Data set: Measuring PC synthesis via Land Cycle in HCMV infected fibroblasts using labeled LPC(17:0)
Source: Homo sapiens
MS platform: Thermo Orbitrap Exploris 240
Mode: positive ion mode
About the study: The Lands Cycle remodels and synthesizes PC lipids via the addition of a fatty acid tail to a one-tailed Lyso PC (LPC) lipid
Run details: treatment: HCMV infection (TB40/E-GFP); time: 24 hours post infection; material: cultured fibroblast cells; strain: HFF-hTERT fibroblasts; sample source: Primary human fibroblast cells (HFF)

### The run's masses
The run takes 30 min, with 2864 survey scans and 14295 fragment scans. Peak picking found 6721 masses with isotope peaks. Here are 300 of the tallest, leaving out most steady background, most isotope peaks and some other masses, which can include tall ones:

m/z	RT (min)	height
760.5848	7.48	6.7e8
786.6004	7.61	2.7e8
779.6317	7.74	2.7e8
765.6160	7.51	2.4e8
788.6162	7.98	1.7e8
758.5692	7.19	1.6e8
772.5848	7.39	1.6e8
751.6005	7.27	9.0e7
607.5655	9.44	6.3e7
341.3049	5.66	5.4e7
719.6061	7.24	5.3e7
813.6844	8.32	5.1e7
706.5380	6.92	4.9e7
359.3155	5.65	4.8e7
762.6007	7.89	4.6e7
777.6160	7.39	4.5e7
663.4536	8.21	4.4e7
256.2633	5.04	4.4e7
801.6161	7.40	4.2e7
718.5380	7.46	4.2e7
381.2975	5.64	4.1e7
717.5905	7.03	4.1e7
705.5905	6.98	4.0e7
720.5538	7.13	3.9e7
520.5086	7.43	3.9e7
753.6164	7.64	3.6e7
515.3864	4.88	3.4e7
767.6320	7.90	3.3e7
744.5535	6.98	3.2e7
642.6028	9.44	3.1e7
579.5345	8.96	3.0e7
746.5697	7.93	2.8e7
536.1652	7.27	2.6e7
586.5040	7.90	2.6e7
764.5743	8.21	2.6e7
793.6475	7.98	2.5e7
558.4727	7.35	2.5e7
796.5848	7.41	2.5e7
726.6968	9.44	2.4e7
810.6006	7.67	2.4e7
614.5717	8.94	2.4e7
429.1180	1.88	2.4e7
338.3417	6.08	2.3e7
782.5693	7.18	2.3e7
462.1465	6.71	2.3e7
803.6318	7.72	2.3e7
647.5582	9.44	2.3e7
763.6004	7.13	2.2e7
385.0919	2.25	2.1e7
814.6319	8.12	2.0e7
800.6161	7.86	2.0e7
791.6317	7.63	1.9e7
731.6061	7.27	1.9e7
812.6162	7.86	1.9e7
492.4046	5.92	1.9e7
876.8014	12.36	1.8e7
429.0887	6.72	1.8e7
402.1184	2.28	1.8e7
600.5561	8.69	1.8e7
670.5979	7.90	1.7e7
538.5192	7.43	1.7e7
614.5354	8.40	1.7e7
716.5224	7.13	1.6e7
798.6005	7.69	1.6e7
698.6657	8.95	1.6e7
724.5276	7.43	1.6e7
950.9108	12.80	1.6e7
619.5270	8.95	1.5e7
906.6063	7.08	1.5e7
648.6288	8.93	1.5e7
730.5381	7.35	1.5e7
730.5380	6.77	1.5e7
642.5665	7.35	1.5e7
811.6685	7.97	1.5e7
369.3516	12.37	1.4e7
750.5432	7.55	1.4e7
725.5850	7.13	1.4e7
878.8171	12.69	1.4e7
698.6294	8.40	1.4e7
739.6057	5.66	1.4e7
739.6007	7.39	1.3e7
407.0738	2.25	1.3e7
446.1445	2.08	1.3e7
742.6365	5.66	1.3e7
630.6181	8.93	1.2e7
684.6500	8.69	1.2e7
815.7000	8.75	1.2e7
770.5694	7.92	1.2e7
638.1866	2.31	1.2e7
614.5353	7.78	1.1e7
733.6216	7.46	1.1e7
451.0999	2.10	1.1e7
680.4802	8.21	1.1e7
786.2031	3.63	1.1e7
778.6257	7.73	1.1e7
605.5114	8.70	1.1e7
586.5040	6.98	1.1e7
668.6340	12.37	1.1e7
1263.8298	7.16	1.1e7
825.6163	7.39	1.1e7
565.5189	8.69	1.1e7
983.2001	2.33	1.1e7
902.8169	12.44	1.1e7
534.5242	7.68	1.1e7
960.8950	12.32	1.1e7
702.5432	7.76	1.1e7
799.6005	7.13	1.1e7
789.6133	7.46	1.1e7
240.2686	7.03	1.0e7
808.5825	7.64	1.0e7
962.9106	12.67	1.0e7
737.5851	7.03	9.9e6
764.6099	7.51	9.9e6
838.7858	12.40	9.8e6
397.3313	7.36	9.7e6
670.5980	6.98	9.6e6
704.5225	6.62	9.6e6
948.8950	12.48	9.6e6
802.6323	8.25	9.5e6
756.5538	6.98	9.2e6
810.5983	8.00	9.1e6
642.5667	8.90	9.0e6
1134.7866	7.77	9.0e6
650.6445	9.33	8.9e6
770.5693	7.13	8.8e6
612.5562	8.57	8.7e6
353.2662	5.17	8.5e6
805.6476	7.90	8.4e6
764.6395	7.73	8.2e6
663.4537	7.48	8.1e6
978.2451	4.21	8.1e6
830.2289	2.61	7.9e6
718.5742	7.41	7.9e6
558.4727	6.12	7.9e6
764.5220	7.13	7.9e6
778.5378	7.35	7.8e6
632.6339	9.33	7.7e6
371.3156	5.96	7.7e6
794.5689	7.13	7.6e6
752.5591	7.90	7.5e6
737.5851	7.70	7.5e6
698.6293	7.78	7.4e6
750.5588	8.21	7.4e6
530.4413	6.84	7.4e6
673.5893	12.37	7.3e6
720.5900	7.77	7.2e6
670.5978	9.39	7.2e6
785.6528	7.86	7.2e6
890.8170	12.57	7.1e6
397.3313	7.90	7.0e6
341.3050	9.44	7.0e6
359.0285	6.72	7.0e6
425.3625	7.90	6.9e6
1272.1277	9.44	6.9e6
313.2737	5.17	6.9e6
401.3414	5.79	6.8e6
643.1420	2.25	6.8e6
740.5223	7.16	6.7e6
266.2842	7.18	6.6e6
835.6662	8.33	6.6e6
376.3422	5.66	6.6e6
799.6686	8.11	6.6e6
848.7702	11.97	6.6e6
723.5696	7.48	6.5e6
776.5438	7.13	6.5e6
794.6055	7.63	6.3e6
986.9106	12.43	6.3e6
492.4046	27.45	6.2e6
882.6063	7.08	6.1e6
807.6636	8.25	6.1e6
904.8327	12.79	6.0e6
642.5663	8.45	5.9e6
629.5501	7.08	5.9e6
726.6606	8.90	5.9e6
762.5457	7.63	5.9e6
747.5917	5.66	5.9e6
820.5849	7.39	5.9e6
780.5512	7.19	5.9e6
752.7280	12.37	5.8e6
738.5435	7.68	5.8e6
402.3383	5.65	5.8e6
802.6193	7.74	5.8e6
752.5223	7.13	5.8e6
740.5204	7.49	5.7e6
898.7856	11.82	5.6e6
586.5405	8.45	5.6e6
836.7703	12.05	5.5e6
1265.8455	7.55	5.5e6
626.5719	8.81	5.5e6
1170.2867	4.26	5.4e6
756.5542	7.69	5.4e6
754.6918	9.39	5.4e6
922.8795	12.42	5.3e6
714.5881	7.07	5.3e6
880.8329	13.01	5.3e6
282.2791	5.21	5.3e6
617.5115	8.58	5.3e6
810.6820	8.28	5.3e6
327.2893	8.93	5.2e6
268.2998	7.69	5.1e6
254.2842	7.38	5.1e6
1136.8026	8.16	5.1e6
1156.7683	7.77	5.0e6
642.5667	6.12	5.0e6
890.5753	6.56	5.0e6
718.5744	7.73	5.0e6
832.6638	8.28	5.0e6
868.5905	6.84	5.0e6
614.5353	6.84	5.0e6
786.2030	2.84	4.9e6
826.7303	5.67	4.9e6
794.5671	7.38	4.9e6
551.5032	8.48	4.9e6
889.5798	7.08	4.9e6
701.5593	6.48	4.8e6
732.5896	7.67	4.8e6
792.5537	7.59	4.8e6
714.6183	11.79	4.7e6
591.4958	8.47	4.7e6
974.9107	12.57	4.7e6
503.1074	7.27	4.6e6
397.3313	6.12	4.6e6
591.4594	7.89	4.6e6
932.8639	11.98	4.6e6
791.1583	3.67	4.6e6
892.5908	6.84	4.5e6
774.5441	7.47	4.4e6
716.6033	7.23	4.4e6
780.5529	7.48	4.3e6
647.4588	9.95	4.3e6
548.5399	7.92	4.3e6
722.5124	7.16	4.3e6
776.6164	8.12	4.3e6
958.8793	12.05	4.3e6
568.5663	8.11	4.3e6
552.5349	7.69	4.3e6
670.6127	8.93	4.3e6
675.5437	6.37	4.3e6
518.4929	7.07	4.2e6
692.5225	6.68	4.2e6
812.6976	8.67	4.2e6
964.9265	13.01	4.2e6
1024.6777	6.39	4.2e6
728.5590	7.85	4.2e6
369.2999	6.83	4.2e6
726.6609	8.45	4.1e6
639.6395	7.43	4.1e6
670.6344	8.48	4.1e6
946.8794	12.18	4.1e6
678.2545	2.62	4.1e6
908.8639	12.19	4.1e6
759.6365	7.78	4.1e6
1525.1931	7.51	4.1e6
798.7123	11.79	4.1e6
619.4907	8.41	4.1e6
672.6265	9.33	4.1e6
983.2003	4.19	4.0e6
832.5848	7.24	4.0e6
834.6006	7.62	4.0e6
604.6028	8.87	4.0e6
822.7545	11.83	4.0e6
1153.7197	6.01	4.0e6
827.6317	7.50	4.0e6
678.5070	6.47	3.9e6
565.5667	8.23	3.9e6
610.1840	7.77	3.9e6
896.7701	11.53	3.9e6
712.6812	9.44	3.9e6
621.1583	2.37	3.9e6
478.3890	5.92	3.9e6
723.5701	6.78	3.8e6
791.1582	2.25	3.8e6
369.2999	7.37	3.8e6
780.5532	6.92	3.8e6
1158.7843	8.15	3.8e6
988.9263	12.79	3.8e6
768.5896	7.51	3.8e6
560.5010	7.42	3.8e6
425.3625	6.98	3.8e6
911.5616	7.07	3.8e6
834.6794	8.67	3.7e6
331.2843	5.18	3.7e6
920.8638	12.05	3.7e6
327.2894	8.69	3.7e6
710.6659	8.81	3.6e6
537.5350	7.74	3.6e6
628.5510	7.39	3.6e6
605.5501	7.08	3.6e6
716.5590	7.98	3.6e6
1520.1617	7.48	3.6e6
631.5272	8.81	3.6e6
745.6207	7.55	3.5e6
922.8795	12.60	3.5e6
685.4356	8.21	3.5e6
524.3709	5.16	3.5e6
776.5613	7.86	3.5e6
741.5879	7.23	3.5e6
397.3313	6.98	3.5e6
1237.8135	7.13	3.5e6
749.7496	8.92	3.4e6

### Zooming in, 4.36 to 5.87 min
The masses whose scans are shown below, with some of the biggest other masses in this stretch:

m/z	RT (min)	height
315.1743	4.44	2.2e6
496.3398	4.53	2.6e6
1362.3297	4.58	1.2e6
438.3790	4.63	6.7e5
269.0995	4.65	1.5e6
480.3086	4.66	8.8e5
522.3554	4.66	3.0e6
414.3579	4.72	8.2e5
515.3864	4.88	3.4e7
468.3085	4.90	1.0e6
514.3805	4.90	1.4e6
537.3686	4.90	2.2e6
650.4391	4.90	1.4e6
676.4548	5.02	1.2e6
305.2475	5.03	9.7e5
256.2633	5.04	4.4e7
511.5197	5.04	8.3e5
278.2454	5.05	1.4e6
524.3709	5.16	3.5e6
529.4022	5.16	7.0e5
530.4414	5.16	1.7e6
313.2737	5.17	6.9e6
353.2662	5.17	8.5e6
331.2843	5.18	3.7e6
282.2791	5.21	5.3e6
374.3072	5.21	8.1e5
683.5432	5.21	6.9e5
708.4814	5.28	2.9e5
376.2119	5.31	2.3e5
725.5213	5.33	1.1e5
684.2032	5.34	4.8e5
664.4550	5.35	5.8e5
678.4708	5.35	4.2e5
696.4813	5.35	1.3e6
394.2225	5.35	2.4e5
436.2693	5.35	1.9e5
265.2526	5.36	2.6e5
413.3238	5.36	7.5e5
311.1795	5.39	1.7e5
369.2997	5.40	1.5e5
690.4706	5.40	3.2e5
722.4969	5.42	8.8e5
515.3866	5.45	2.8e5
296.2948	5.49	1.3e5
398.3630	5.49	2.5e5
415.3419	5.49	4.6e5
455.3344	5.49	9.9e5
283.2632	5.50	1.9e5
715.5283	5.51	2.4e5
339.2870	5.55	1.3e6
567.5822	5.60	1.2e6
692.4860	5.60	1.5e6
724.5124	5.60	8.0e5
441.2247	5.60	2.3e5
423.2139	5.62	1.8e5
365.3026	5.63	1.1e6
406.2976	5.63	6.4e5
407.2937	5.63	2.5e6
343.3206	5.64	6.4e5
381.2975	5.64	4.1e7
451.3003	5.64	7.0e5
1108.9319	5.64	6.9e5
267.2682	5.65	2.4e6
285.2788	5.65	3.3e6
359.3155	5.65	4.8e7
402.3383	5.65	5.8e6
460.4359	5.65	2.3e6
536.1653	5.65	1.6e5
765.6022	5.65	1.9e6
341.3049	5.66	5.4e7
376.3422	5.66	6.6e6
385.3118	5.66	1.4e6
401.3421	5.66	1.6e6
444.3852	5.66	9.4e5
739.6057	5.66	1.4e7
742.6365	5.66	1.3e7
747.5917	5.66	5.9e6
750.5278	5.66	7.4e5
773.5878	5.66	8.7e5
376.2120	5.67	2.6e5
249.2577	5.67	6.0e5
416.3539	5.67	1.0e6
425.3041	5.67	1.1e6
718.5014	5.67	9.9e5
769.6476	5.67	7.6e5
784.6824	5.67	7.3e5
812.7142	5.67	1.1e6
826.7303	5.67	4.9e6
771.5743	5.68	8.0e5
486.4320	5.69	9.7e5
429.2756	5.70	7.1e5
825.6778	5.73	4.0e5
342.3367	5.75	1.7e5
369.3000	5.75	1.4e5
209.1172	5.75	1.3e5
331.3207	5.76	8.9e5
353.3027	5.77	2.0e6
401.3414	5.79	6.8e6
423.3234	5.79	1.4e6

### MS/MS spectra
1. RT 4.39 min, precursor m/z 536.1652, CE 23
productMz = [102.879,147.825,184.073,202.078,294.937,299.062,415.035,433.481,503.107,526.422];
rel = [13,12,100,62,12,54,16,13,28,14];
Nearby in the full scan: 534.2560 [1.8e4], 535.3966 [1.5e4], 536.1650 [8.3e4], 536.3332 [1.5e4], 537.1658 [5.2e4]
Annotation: Likely siloxane background ion. This scan alone may not settle the call. (p = 0.93)

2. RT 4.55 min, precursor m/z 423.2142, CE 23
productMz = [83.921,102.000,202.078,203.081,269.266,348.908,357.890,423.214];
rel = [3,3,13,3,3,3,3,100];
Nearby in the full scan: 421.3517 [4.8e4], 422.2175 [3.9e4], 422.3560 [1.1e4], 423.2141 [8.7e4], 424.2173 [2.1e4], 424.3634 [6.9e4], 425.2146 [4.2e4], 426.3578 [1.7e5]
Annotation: Tentative composition C24H32NaO5+. This ion alone may not settle the call.

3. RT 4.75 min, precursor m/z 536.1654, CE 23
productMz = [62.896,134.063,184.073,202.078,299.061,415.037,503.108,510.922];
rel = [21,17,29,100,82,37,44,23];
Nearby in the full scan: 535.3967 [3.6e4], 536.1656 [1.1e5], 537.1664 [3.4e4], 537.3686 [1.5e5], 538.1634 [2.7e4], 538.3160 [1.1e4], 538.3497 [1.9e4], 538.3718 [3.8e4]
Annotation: Likely siloxane background ion. This scan alone may not settle the call. (p = 0.93)

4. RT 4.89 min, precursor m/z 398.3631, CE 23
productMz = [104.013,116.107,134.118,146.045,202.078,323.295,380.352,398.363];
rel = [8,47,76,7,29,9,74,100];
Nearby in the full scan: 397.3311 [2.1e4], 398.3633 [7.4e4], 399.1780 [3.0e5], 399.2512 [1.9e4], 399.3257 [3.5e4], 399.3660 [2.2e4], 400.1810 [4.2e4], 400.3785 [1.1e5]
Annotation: A weak lead: FA 18:1 amide of diisopropanolamine, C24H47NO3, [M+H]+. (p = 0.61).
Peak formulas, by exact mass: m/z 116.107 C6H14NO+ | m/z 134.118 C6H16NO2+ | m/z 323.295 C21H39O2+ | m/z 380.352 C24H46NO2+ | m/z 398.363 C24H48NO3+ (precursor)

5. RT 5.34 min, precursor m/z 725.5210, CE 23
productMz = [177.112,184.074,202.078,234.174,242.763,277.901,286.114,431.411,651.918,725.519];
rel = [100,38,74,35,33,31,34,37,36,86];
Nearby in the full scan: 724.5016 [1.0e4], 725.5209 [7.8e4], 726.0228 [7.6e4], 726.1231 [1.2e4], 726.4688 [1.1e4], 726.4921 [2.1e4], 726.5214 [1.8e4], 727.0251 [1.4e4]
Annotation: Tentative composition C38H75N2NaO7P+. This ion alone may not settle the call. (p = 0.70) The spectrum may be mixed.

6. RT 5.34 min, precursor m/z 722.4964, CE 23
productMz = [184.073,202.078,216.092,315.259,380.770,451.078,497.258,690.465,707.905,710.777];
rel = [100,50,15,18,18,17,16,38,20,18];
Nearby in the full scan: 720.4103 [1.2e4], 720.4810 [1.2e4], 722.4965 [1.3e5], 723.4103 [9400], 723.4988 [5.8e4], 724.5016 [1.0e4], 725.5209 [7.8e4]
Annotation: Tentative composition C37H73NO10P+. This scan alone may not settle the call.

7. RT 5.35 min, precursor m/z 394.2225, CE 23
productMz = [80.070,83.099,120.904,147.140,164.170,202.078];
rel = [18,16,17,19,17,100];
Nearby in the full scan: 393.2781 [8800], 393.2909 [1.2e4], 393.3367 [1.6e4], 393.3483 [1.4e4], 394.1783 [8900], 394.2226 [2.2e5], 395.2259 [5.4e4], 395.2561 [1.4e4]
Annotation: Tentative formulas, best first: C21H32NO6+, score 0.08. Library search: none.

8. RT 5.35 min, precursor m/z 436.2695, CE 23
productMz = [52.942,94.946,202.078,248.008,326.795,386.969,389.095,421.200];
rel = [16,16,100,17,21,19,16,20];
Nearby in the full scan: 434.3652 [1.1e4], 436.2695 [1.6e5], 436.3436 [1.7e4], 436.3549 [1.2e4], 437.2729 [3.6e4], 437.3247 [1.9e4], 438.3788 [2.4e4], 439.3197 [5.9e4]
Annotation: Tentative composition C24H38NO6+. This scan alone may not settle the call.

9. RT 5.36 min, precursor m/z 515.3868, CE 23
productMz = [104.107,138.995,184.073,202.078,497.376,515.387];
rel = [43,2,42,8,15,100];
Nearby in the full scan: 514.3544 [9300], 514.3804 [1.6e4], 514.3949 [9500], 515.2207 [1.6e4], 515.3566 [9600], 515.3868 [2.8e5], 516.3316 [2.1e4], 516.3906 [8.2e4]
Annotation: Precursor loses H2O to 497.376. Formula: undetermined. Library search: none.

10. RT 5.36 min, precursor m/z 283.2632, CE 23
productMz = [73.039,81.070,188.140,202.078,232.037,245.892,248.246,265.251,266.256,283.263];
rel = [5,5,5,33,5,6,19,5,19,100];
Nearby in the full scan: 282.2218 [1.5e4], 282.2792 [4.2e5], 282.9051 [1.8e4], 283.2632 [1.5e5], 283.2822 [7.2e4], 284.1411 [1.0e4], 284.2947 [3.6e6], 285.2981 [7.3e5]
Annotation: Ion formula C18H35O2+; adduct and structure open. This ion alone may not settle the call.

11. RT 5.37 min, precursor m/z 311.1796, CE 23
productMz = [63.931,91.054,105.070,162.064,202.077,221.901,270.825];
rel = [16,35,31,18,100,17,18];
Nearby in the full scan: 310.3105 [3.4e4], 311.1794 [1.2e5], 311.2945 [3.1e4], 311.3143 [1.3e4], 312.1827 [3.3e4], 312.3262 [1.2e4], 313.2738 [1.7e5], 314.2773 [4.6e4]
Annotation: Tentative formulas, best first: C24H23+, score 0.86. If C24H23+: assigned product ions: 105.070 C8H9+, 91.054 C7H7+. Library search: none.

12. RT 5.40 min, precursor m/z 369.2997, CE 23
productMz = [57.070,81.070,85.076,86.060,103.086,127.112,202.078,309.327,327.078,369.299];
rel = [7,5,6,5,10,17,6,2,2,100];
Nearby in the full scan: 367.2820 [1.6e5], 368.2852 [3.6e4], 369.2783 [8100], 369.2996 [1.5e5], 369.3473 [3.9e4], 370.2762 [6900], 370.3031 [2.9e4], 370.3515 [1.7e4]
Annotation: Ion formula C22H41O4+; adduct and structure open. This scan alone may not settle the call.

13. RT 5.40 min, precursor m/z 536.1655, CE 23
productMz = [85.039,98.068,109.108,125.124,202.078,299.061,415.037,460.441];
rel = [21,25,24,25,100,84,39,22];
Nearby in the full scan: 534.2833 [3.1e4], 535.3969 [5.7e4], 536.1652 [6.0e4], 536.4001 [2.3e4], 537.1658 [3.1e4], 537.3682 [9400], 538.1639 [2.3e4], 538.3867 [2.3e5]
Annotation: Likely siloxane background ion. This scan alone may not settle the call. (p = 0.93)

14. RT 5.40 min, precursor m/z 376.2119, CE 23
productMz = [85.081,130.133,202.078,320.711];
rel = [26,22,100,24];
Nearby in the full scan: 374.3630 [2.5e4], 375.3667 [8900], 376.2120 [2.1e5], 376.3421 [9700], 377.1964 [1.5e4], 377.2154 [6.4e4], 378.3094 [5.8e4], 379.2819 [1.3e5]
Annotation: Tentative composition C21H30NO5+. (p = 0.60).
Peak formulas, by exact mass: m/z 202.078 C16H10+•

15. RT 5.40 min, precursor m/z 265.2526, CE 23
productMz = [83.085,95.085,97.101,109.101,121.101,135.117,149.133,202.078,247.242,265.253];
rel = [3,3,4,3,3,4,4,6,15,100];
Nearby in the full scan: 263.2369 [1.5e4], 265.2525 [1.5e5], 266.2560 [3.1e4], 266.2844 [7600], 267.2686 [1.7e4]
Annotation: C18H33O+; most likely C18H32O as [M+H]+. No structure assigned. (p = 1.00).
Peak formulas, by exact mass: m/z 83.085 C6H11+ | m/z 95.085 C7H11+ | m/z 97.101 C7H13+ | m/z 109.101 C8H13+ | m/z 121.101 C9H13+ | m/z 135.117 C10H15+ | m/z 149.133 C11H17+ | m/z 247.242 C18H31+ | m/z 265.253 C18H33O+ (precursor)

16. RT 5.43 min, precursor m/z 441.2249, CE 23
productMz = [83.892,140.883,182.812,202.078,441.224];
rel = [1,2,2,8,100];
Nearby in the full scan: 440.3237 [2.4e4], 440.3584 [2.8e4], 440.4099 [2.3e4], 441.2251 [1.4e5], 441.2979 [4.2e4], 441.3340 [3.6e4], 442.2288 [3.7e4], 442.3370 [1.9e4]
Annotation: Tentative composition C24H34NaO6+. This ion alone may not settle the call. (p = 0.71).
Peak formulas, by exact mass: m/z 202.078 C16H10+• | m/z 441.224 C24H34NaO6+ (precursor)

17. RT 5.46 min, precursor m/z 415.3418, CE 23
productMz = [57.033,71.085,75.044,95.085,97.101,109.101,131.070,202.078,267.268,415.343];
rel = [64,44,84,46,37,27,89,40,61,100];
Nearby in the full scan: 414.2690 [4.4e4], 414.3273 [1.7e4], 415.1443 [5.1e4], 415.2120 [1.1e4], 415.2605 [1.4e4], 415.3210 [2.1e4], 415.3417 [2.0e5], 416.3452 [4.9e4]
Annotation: C24H47O5+; most likely C24H46O5 as [M+H]+. No structure assigned. (p = 0.79). Class: Glycerolipids.
Peak formulas, by exact mass: m/z 57.033 C3H5O+ | m/z 71.085 C5H11+ | m/z 75.044 C3H7O2+ | m/z 95.085 C7H11+ | m/z 97.101 C7H13+ | m/z 109.101 C8H13+ | m/z 131.070 C6H11O3+ | m/z 267.268 C18H35O+ | m/z 415.343 C24H47O5+ (precursor)
Chance of each structure for C24H48O6 [M+H-H2O]+: 3-(2,3-Dihydroxypropoxy)-2-hydroxypropyl stearate, CCCCCCCCCCCCCCCCCC(=O)OCC(O)COCC(O)CO 0.11 | [2-(2,3-dihydroxypropoxy)-3-hydroxypropyl] octadecanoate, CCCCCCCCCCCCCCCCCC(=O)OCC(CO)OCC(O)CO 0.03 | other 0.86

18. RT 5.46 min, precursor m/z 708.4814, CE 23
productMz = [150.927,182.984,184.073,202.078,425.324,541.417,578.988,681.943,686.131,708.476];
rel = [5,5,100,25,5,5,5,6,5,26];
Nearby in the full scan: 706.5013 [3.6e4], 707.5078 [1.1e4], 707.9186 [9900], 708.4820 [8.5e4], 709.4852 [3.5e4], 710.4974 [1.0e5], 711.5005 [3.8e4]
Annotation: Tentative composition C36H71NO10P+. (p = 0.74).
Peak formulas, by exact mass: m/z 182.984 C7H4O4P+ | m/z 184.073 C5H15NO4P+ | m/z 708.476 C36H71NO10P+ (precursor)

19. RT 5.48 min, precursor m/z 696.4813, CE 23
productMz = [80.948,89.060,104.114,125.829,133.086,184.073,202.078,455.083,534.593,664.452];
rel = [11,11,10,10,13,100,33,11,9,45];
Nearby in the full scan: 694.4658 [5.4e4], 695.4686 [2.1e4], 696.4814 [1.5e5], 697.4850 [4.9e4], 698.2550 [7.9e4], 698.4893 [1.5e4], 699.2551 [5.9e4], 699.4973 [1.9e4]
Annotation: Tentative composition C35H71NO10P+. This ion alone may not settle the call. (p = 0.54).
Peak formulas, by exact mass: m/z 184.073 C5H15NO4P+

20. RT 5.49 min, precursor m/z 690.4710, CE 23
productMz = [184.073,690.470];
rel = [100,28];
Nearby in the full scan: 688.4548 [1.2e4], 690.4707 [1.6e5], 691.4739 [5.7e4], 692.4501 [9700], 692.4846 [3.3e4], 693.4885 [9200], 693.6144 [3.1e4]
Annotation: A weak lead: PS 30:0, C36H70NO10P, [M+H-H2O]+. (p = 0.62).
Peak formulas, by exact mass: m/z 184.073 C5H15NO4P+ | m/z 690.470 C36H69NO9P+ (precursor)

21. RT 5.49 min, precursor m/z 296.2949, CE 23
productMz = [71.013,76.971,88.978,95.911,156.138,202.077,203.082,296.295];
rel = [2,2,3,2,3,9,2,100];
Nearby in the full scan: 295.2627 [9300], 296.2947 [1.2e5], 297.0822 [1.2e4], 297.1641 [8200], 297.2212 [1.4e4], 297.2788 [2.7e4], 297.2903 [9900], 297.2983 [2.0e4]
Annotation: Tentative composition C19H38NO+. This scan alone may not settle the call.

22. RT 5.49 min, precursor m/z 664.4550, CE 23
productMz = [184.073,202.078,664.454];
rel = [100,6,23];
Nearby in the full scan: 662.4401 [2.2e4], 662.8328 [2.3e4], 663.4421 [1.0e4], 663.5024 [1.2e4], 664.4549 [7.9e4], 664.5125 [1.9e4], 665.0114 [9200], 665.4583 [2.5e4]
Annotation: Ion formula C34H67NO9P+; adduct and structure open. (p = 0.98). Class: Glycerophospholipids.
Peak formulas, by exact mass: m/z 184.073 C5H15NO4P+ | m/z 664.454 C34H67NO9P+ (precursor)

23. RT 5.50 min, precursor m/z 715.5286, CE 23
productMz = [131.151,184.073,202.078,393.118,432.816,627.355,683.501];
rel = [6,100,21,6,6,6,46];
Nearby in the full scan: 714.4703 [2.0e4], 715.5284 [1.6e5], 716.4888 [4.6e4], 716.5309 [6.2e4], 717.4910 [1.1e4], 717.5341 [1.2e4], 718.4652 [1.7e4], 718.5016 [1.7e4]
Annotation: Precursor loses CH4O to 683.501. Tentative formulas, best first: C39H75N2O7S+, score 0.55. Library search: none.

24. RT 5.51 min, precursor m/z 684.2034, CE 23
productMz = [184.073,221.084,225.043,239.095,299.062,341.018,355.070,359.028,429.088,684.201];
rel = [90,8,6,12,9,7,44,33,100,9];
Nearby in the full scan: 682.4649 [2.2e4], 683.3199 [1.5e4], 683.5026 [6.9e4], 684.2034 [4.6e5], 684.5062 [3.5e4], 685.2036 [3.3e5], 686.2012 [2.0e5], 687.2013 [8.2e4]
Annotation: Likely siloxane background ion. (p = 0.95)

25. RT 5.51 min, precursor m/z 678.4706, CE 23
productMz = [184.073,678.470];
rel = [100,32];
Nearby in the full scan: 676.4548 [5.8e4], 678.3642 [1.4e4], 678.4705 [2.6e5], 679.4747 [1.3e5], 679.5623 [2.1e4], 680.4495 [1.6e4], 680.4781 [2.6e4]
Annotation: Tentative composition C35H69NO9P+. (p = 0.73).
Peak formulas, by exact mass: m/z 184.073 C5H15NO4P+ | m/z 678.470 C35H69NO9P+ (precursor)

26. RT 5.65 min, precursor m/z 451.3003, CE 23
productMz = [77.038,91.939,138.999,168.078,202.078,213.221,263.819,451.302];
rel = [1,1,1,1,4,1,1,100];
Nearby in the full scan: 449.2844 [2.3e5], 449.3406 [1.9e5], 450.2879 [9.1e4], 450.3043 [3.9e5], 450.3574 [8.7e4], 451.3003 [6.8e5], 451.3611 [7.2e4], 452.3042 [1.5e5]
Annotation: Formula: undetermined. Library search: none.

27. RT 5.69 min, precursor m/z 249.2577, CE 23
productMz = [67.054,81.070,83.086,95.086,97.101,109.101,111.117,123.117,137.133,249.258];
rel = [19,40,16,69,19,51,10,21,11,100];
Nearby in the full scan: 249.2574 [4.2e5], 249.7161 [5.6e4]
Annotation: Ion formula C18H33+; adduct and structure open. (p = 1.00).
Peak formulas, by exact mass: m/z 67.054 C5H7+ | m/z 81.070 C6H9+ | m/z 83.086 C6H11+ | m/z 95.086 C7H11+ | m/z 97.101 C7H13+ | m/z 109.101 C8H13+ | m/z 111.117 C8H15+ | m/z 123.117 C9H15+ | m/z 137.133 C10H17+ | m/z 249.258 C18H33+ (precursor)

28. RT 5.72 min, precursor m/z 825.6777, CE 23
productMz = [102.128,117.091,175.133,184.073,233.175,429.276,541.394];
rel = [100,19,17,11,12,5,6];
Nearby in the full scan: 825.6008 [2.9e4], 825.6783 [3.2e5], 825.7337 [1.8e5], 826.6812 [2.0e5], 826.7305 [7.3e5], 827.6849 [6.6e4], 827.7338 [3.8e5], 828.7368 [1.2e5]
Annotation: Formula: undetermined. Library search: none.

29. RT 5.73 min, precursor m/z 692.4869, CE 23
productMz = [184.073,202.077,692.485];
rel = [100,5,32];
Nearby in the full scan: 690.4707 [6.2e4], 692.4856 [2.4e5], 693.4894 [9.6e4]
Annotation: Tentative composition C36H71NO9P+. (p = 0.83). Class: Glycerophospholipids.
Peak formulas, by exact mass: m/z 184.073 C5H15NO4P+ | m/z 692.485 C36H71NO9P+ (precursor)

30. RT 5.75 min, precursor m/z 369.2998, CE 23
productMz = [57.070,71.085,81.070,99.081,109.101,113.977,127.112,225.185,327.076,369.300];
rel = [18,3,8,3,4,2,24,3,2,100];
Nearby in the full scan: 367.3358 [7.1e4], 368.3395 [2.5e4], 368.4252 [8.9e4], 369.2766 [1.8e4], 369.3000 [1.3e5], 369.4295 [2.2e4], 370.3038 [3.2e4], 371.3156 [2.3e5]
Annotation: Ion formula C22H41O4+; adduct and structure open. (p = 1.00). Class: Fatty Acyls.
Peak formulas, by exact mass: m/z 57.070 C4H9+ | m/z 71.085 C5H11+ | m/z 81.070 C6H9+ | m/z 99.081 C6H11O+ | m/z 109.101 C8H13+ | m/z 127.112 C8H15O+ | m/z 225.185 C14H25O2+ | m/z 369.300 C22H41O4+ (precursor)

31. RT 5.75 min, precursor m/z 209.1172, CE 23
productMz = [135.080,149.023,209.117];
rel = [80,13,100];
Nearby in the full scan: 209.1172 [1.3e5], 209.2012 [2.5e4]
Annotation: Ion formula C12H17O3+; adduct and structure open. (p = 0.98).
Peak formulas, by exact mass: m/z 135.080 C9H11O+ | m/z 209.117 C12H17O3+ (precursor)

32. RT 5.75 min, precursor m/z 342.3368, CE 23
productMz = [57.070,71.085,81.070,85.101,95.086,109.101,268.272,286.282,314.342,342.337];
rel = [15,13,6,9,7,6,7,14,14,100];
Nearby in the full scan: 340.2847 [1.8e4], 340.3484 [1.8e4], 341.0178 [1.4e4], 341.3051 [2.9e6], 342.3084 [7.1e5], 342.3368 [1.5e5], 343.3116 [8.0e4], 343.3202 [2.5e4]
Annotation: Tentative composition C21H44NO2+. (p = 0.51) The spectrum may be mixed.
Peak formulas, by exact mass: m/z 57.070 C4H9+ | m/z 71.085 C5H11+ | m/z 81.070 C6H9+ | m/z 85.101 C6H13+ | m/z 95.086 C7H11+ | m/z 109.101 C8H13+ | m/z 314.342 C20H44NO+ | m/z 342.337 C21H44NO2+ (precursor)

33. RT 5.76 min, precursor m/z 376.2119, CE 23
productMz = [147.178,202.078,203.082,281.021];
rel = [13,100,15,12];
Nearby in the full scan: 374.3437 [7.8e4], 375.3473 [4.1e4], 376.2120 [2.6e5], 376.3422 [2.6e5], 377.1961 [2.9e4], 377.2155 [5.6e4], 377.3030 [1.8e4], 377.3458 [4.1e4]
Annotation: Tentative composition C21H30NO5+. (p = 0.60) The spectrum may be mixed.
Peak formulas, by exact mass: m/z 202.078 C16H10+•

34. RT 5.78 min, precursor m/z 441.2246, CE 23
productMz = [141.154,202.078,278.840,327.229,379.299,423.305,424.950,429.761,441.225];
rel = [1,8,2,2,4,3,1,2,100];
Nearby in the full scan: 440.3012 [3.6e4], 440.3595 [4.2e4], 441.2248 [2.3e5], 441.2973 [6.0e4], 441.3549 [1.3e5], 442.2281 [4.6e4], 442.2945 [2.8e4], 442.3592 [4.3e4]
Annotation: Tentative composition C24H34NaO6+. This scan alone may not settle the call.

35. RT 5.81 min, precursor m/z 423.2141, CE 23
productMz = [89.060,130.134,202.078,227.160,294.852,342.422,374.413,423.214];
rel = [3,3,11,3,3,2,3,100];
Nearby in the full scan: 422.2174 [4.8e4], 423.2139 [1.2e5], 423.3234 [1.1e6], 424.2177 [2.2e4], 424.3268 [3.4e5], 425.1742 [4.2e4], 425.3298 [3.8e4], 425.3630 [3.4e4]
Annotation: Tentative composition C24H32NaO5+. This ion alone may not settle the call. The spectrum may be mixed.

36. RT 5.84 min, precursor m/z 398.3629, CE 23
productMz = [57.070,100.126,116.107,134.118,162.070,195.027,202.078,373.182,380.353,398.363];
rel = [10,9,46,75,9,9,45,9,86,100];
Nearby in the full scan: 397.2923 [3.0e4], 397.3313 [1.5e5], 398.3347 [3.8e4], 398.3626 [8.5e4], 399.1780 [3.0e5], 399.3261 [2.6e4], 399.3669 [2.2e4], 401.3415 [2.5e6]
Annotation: A weak lead: FA 18:1 amide of diisopropanolamine, C24H47NO3, [M+H]+. (p = 0.59).
Peak formulas, by exact mass: m/z 57.070 C4H9+ | m/z 116.107 C6H14NO+ | m/z 134.118 C6H16NO2+ | m/z 380.353 C24H46NO2+ | m/z 398.363 C24H48NO3+ (precursor)

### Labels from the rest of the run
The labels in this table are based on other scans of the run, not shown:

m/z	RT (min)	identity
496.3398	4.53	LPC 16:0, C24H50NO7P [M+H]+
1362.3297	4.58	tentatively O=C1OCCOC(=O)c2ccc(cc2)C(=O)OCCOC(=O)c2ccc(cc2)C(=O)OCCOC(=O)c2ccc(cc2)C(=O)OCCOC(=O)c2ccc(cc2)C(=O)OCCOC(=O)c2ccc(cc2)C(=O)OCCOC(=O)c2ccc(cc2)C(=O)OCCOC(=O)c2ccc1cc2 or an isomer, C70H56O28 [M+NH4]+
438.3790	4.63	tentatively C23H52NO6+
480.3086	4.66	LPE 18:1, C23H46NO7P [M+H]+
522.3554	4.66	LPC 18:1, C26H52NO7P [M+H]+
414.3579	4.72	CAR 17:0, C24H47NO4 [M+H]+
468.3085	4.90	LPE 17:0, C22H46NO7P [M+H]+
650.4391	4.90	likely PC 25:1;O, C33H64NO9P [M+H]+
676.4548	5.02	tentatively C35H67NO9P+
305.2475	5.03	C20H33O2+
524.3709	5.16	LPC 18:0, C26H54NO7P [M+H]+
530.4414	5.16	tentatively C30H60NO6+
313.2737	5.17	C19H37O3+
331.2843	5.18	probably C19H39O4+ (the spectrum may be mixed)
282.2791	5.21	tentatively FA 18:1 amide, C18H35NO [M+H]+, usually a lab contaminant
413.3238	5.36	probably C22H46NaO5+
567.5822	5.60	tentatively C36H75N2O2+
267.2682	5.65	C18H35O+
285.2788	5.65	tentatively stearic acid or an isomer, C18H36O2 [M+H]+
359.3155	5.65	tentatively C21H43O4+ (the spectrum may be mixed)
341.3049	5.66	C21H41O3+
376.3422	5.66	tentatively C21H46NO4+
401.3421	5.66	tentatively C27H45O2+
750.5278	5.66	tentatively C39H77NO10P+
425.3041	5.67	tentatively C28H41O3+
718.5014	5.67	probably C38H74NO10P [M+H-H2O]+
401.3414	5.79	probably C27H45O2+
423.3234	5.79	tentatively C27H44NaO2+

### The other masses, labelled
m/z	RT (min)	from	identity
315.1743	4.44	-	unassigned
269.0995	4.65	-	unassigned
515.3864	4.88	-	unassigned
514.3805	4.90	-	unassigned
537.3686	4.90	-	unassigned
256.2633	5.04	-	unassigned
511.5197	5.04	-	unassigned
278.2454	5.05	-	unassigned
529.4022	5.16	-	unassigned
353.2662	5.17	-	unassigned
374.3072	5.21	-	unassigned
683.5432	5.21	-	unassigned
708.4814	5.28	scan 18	tentatively C36H71NO10P+
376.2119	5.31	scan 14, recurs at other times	tentatively C21H30NO5+ (perhaps background, or a peak's tail)
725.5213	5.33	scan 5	tentatively C38H75N2NaO7P+ (the spectrum may be mixed)
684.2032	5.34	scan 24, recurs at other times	probably a siloxane background ion (perhaps background, or a peak's tail)
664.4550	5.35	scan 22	C34H67NO9P+
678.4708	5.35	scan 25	tentatively C35H69NO9P+
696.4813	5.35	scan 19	tentatively C35H71NO10P+
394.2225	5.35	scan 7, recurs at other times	unassigned (perhaps background, or a peak's tail)
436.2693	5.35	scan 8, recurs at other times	tentatively C24H38NO6+ (perhaps background, or a peak's tail)
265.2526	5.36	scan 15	probably C18H32O [M+H]+
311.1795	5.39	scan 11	unassigned
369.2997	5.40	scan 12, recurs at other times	probably C22H41O4+ (perhaps background, or a peak's tail)
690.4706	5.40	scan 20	tentatively PS 30:0, C36H70NO10P [M+H-H2O]+
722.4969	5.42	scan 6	tentatively C37H73NO10P+
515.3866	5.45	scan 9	unassigned
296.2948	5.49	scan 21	tentatively C19H38NO+
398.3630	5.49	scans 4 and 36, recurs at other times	tentatively FA 18:1 amide of diisopropanolamine, C24H47NO3 [M+H]+, usually a lab contaminant (perhaps background, or a peak's tail)
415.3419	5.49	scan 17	probably C24H46O5 [M+H]+
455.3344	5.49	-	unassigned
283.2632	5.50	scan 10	probably C18H35O2+
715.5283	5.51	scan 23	unassigned
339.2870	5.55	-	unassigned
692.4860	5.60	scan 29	tentatively C36H71NO9P+
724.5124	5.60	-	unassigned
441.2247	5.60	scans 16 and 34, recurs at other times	tentatively C24H34NaO6+ (perhaps background, or a peak's tail)
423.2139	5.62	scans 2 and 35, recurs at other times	tentatively C24H32NaO5+ (perhaps background, or a peak's tail)
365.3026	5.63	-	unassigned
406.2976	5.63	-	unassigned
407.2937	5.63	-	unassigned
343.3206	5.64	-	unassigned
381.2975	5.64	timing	probably [M+Na]+ of the molecule that gives 359.3155 (tentatively C21H42O4)
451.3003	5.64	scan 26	unassigned
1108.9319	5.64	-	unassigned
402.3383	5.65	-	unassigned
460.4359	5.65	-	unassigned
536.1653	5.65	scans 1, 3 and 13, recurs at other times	probably a siloxane background ion (perhaps background, or a peak's tail)
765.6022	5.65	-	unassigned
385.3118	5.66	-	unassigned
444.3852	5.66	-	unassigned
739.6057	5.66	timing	probably [2M+Na]+ of the molecule that gives 359.3155 (tentatively C21H42O4)
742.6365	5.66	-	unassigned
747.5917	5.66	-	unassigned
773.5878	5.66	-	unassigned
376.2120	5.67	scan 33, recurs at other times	tentatively C21H30NO5+ (the spectrum may be mixed) (perhaps background, or a peak's tail)
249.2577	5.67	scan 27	C18H33+
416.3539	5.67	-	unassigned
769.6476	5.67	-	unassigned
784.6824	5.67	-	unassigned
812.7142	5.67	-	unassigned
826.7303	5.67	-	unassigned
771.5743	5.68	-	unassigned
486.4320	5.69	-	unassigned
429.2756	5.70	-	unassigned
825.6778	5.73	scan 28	unassigned
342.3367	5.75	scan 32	tentatively C21H44NO2+ (the spectrum may be mixed)
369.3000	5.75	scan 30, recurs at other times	C22H41O4+ (perhaps background, or a peak's tail)
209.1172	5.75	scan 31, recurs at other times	C12H17O3+ (perhaps background, or a peak's tail)
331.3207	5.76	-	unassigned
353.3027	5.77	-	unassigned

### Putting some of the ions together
- At 5.65 min, 3 masses probably come from one molecule, C21H42O4: 359.3155 [M+H]+, 381.2975 [M+Na]+ and 739.6057 [2M+Na]+.